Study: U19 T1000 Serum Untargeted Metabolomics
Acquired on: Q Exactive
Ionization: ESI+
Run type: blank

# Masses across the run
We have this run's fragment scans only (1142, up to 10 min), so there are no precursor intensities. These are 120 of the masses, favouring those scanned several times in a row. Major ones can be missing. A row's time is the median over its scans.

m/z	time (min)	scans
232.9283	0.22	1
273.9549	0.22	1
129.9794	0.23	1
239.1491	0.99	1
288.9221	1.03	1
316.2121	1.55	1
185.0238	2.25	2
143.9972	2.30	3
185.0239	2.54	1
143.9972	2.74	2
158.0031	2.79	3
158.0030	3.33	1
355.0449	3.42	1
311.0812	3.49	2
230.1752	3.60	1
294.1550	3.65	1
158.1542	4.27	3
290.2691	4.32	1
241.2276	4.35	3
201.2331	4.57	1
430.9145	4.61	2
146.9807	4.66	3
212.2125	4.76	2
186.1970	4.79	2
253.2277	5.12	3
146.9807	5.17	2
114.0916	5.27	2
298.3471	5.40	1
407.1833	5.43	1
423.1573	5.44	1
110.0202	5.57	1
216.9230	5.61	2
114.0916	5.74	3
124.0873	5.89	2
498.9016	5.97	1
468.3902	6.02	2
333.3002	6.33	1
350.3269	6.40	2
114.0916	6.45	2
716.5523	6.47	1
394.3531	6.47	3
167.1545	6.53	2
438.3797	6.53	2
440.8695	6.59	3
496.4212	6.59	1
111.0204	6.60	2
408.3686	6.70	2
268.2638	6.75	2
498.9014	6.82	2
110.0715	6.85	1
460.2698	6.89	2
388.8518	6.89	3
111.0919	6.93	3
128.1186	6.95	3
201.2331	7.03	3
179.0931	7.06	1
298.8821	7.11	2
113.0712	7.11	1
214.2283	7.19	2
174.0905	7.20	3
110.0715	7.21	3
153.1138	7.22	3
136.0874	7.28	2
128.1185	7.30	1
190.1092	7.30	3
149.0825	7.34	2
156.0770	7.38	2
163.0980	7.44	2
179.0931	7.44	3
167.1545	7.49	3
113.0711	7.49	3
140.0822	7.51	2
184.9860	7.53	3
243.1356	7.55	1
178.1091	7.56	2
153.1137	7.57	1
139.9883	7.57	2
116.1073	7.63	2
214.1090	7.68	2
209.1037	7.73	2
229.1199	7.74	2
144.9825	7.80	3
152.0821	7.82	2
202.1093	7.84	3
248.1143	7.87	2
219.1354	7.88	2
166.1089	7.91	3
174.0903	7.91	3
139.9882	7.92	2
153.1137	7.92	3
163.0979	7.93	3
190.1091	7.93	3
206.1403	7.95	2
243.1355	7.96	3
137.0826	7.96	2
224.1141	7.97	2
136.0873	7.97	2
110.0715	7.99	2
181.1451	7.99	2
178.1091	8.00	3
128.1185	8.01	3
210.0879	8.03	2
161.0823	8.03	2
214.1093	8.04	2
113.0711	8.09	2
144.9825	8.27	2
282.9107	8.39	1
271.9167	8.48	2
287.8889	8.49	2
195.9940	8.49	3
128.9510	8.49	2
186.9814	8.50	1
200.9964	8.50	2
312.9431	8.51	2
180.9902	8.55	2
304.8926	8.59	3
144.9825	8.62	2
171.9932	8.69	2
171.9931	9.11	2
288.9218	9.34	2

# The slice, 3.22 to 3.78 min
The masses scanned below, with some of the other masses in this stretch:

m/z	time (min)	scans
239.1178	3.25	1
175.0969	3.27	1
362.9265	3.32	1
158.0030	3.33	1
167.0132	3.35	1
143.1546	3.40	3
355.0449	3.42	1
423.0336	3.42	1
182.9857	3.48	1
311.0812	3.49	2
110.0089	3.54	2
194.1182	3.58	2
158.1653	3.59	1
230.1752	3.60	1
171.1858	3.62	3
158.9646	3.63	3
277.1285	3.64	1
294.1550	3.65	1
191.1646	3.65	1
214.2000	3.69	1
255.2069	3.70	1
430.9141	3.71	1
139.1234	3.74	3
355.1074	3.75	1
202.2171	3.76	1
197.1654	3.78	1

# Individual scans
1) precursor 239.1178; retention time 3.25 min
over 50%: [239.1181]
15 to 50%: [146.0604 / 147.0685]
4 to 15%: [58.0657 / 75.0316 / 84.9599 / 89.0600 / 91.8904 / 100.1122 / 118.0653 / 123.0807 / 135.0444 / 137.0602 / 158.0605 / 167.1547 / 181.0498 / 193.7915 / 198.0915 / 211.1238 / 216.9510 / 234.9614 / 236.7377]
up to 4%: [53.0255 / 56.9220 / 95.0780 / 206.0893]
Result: Best ion formula, uncertain: C15H15N2O+. This scan alone may not settle the call.

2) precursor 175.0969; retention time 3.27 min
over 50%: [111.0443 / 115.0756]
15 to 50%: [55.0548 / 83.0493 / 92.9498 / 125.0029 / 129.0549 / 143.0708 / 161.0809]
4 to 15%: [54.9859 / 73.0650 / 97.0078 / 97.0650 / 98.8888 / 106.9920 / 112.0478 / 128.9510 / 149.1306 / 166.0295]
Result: [M+H]+ of C8H14O4, probably Dimethyl adipate, COC(=O)CCCCC(=O)OC. Confidence 0.76. Class: Fatty Acyls.
Peak formulas, by exact mass:
161.0809 = C7H13O4+ (CH2 lost)
143.0708 = C7H11O3+ (CH4O lost)
129.0549 = C6H9O3+ (C2H6O lost)
115.0756 = C6H11O2+ (piece *CCCCC(=O)OC)
111.0443 = C6H7O2+
97.0650 = C6H9O+ (C2H6O3 lost)
83.0493 = C5H7O+ (C3H8O3 lost)
73.0650 = C4H9O+
55.0548 = C4H7+
Structure candidates for C8H14O4 [M+H]+, most likely first:
Dimethyl adipate, COC(=O)CCCCC(=O)OC (76%)
something else (24%)

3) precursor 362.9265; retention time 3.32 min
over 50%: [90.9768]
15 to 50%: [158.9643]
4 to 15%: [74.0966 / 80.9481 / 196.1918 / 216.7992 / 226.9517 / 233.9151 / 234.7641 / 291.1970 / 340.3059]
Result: Likely salt cluster ion. Confidence 0.94.

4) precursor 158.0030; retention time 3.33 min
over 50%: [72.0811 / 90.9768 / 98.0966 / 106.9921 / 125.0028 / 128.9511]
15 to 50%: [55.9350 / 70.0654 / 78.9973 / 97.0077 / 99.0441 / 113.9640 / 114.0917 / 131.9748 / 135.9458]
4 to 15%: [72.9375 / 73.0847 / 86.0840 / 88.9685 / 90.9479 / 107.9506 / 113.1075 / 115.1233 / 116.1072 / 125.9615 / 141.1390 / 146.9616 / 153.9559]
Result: Not annotated.

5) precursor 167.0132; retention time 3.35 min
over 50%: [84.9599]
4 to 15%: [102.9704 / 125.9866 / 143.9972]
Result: Likely inorganic or metal-containing ion. Confidence 0.80.

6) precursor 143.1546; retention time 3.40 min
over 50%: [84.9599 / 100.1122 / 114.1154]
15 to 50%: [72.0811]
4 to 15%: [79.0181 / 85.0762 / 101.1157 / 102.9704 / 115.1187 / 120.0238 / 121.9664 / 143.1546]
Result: Likely formula C8H18N2 ([M+H]+, ion C8H19N2+). Confidence 0.75.
Peak formulas, by exact mass:
143.1546 = C8H19N2+ (precursor)
100.1122 = C6H14N+ (C2H5N lost)
85.0762 = C4H9N2+ (C4H10 lost)
72.0811 = C4H10N+ (C4H9N lost)

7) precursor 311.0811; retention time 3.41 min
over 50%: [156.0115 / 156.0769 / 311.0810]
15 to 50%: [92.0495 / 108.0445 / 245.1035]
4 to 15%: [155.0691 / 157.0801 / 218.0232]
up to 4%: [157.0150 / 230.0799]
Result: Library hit: Sulfadimethoxine; C12H14N4O4S; [M+H]+; COc1cc(NS(=O)(=O)c2ccc(N)cc2)nc(OC)n1. Ambiguous: Sulfadoxine (COc1ncnc(NS(=O)(=O)c2ccc(N)cc2)c1OC) fits too. (Benzenoids > Benzene and substituted derivatives).
Peak formulas, by exact mass:
311.0810 = C12H15N4O4S+ (precursor)
245.1035 = C12H13N4O2+ (H2O2S lost)
218.0232 = C6H8N3O4S+ (C6H7N lost)
156.0769 = C6H10N3O2+
156.0115 = C6H6NO2S+
108.0445 = C6H6NO+
92.0495 = C6H6N+

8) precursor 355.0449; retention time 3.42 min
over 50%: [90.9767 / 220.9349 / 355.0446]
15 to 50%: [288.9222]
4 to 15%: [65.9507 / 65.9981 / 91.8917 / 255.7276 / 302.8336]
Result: Appears at about the same time as scan 7, and the two masses fit one molecule, C12H14N4O4S, as [M+H]+ there and [M+2Na-H]+ here. From this scan alone: Likely inorganic or metal-containing ion. Confidence 0.80.

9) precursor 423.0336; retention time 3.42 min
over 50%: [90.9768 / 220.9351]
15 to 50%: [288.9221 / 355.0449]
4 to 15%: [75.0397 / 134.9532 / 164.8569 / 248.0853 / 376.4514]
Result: Likely inorganic or metal-containing ion. Confidence 0.80.

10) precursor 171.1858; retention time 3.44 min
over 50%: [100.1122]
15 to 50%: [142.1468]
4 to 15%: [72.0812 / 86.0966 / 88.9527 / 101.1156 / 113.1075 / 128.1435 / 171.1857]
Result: Likely formula C10H22N2 ([M+H]+, ion C10H23N2+). Confidence 0.88.
Peak formulas, by exact mass:
171.1857 = C10H23N2+ (precursor)
128.1435 = C8H18N+ (C2H5N lost)
113.1075 = C6H13N2+ (C4H10 lost)
100.1122 = C6H14N+ (C4H9N lost)
86.0966 = C5H12N+ (C5H11N lost)
72.0812 = C4H10N+ (C6H13N lost)
Structure candidates for C10H22N2 [M+H]+, most likely first:
N,N,N',N'-tetraethylethene-1,2-diamine, CCN(C=CN(CC)CC)CC (17%)
something else (83%)

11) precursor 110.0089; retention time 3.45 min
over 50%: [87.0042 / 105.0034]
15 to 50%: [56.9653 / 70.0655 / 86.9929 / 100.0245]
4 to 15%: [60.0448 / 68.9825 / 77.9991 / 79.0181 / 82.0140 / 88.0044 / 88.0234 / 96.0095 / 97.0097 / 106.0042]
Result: Likely magnesium adduct ion: MgC3H4NO2+. Confidence 0.94.

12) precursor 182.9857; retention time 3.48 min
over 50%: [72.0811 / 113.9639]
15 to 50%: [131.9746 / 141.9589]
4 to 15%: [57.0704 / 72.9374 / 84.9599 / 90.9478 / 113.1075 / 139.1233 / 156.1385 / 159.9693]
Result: Likely iron adduct ion: FeC5H7N2O2+. Confidence 0.82.

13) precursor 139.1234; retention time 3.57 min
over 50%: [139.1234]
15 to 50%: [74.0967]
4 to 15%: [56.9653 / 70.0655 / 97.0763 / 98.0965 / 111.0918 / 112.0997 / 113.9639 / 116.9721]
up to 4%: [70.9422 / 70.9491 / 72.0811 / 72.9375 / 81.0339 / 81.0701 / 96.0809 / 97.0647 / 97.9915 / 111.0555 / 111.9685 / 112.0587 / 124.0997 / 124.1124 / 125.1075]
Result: Best ion formula, uncertain: C8H15N2+. This spectrum alone may not be enough to confirm it. Confidence 0.73.
Peak formulas, by exact mass:
139.1234 = C8H15N2+ (precursor)
125.1075 = C7H13N2+ (CH2 lost)
111.0918 = C6H11N2+ (C2H4 lost)
98.0965 = C6H12N+ (C2H3N lost)
97.0763 = C5H9N2+ (C3H6 lost)
96.0809 = C6H10N+ (C2H5N lost)
81.0701 = C6H9+ (C2H6N2 lost)
74.0967 = C4H12N+ (C4H3N lost)
72.0811 = C4H10N+ (C4H5N lost)
70.0655 = C4H8N+ (C4H7N lost)

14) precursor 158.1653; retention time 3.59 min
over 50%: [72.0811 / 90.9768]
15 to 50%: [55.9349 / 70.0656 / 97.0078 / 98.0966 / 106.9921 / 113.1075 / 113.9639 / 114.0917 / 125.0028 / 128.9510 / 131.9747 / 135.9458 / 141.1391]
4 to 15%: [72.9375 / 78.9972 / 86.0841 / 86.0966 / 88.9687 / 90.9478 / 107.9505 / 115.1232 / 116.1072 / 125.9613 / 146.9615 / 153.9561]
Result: Likely formula C8H19N3 ([M+H]+, ion C8H20N3+). Some main peaks are unassigned, so the spectrum may be mixed.

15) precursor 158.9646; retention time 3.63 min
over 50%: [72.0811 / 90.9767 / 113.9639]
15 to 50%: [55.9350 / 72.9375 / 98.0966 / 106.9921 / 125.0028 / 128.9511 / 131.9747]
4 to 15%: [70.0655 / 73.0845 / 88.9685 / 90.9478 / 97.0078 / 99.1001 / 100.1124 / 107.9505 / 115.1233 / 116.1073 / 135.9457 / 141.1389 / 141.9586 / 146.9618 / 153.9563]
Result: Likely salt cluster ion. This scan alone may not settle the call. Confidence 0.78.

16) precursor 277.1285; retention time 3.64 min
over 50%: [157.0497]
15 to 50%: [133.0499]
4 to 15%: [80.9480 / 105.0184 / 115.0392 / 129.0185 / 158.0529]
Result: Putatively Triethyl citrate (C12H20O7, [M+H]+): CCOC(=O)CC(O)(CC(=O)OCC)C(=O)OCC. (Carboxylic acids and derivatives).
Peak formulas, by exact mass:
157.0497 = C7H9O4+
133.0499 = C5H9O4+
129.0185 = C5H5O4+
115.0392 = C5H7O3+
105.0184 = C3H5O4+

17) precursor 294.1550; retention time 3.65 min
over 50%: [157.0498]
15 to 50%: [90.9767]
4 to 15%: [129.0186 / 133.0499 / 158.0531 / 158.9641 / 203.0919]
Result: Comes out with scan 16, and the two masses fit one molecule, C12H20O7, as [M+H]+ there and [M+NH4]+ here. [M+NH4]+ of C12H20O7, probably Triethyl citrate, CCOC(=O)CC(O)(CC(=O)OCC)C(=O)OCC. Confidence 0.89. Class: Carboxylic acids and derivatives.
Peak formulas, by exact mass:
203.0919 = C9H15O5+ (C3H9NO2 lost)
157.0498 = C7H9O4+
133.0499 = C5H9O4+
129.0186 = C5H5O4+
Structure candidates for C12H20O7 [M+NH4]+, most likely first:
Triethyl citrate, CCOC(=O)CC(O)(CC(=O)OCC)C(=O)OCC (89%)
something else (11%)

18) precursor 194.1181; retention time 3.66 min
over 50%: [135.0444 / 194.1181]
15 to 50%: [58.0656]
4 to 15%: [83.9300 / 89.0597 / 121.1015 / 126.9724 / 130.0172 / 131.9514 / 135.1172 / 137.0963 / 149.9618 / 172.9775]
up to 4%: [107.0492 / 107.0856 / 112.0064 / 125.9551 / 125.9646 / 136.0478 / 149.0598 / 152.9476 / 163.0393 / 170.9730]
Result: Best ion formula, uncertain: C11H16NO2+. Confidence 0.62.
Peak formulas, by exact mass:
194.1181 = C11H16NO2+ (precursor)
149.0598 = C9H9O2+ (C2H7N lost)
137.0963 = C9H13O+ (C2H3NO lost)
135.1172 = C10H15+ (CHNO2 lost)
135.0444 = C8H7O2+ (C3H9N lost)
121.1015 = C9H13+ (C2H3NO2 lost)
107.0856 = C8H11+ (C3H5NO2 lost)
107.0492 = C7H7O+ (C4H9NO lost)
58.0656 = C3H8N+
Structure candidates, most likely first:
(3-carboxyphenyl)methyl-trimethylazanium, C[N+](C)(C)Cc1cccc(C(=O)O)c1 as [M]+ (34%)
(4-carboxyphenyl)methyl-trimethylazanium, C[N+](C)(C)Cc1ccc(C(=O)O)cc1 as [M]+ (12%)
1,3-Benzodioxolylbutanamine, CCC(N)Cc1ccc2c(c1)OCO2 as [M+H]+ (5%)
something else (49%)

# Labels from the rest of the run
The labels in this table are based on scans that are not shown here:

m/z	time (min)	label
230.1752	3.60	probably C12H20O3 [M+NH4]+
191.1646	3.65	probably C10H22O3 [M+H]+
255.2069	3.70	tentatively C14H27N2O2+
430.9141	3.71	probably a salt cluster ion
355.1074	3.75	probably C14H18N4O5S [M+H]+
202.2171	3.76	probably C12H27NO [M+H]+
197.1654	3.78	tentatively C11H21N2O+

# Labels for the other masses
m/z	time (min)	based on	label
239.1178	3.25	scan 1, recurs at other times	tentatively C15H15N2O+ (perhaps background, or a peak's tail)
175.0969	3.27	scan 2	likely Dimethyl adipate, C8H14O4 [M+H]+, usually a lab contaminant
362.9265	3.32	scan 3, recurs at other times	probably a salt cluster ion (perhaps background, or a peak's tail)
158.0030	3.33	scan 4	unknown
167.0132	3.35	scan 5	probably an inorganic or metal-containing ion
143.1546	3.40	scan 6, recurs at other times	probably C8H18N2 [M+H]+ (perhaps background, or a peak's tail)
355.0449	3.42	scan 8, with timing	probably [M+2Na-H]+ of the molecule that gives 311.0812 (putatively Sulfadimethoxine or an isomer), often an added standard
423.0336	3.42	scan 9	probably an inorganic or metal-containing ion
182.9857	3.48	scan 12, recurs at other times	probably an iron adduct ion (perhaps background, or a peak's tail)
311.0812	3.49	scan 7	putatively Sulfadimethoxine or an isomer, C12H14N4O4S [M+H]+, often an added standard
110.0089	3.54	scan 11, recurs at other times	probably a magnesium adduct ion (perhaps background, or a peak's tail)
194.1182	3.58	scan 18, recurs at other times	tentatively C11H16NO2+ (perhaps background, or a peak's tail)
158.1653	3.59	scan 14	probably C8H19N3 [M+H]+ (the spectrum may be mixed)
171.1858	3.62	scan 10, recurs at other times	probably C10H22N2 [M+H]+ (perhaps background, or a peak's tail)
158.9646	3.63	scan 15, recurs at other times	probably a salt cluster ion (perhaps background, or a peak's tail)
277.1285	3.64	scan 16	putatively Triethyl citrate, C12H20O7 [M+H]+, usually a lab contaminant
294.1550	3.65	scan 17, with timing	probably [M+NH4]+ of the molecule that gives 277.1285 (putatively Triethyl citrate), usually a lab contaminant
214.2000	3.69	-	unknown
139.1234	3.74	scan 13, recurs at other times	tentatively C8H15N2+ (perhaps background, or a peak's tail)

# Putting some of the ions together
- At 3.49 min, 2 masses probably come from one molecule, putatively Sulfadimethoxine or an isomer (C12H14N4O4S), often an added standard: 311.0812 [M+H]+ and 355.0449 [M+2Na-H]+.
- At 3.64 min, 2 masses probably come from one molecule, putatively Triethyl citrate (C12H20O7), usually a lab contaminant: 277.1285 [M+H]+ and 294.1550 [M+NH4]+.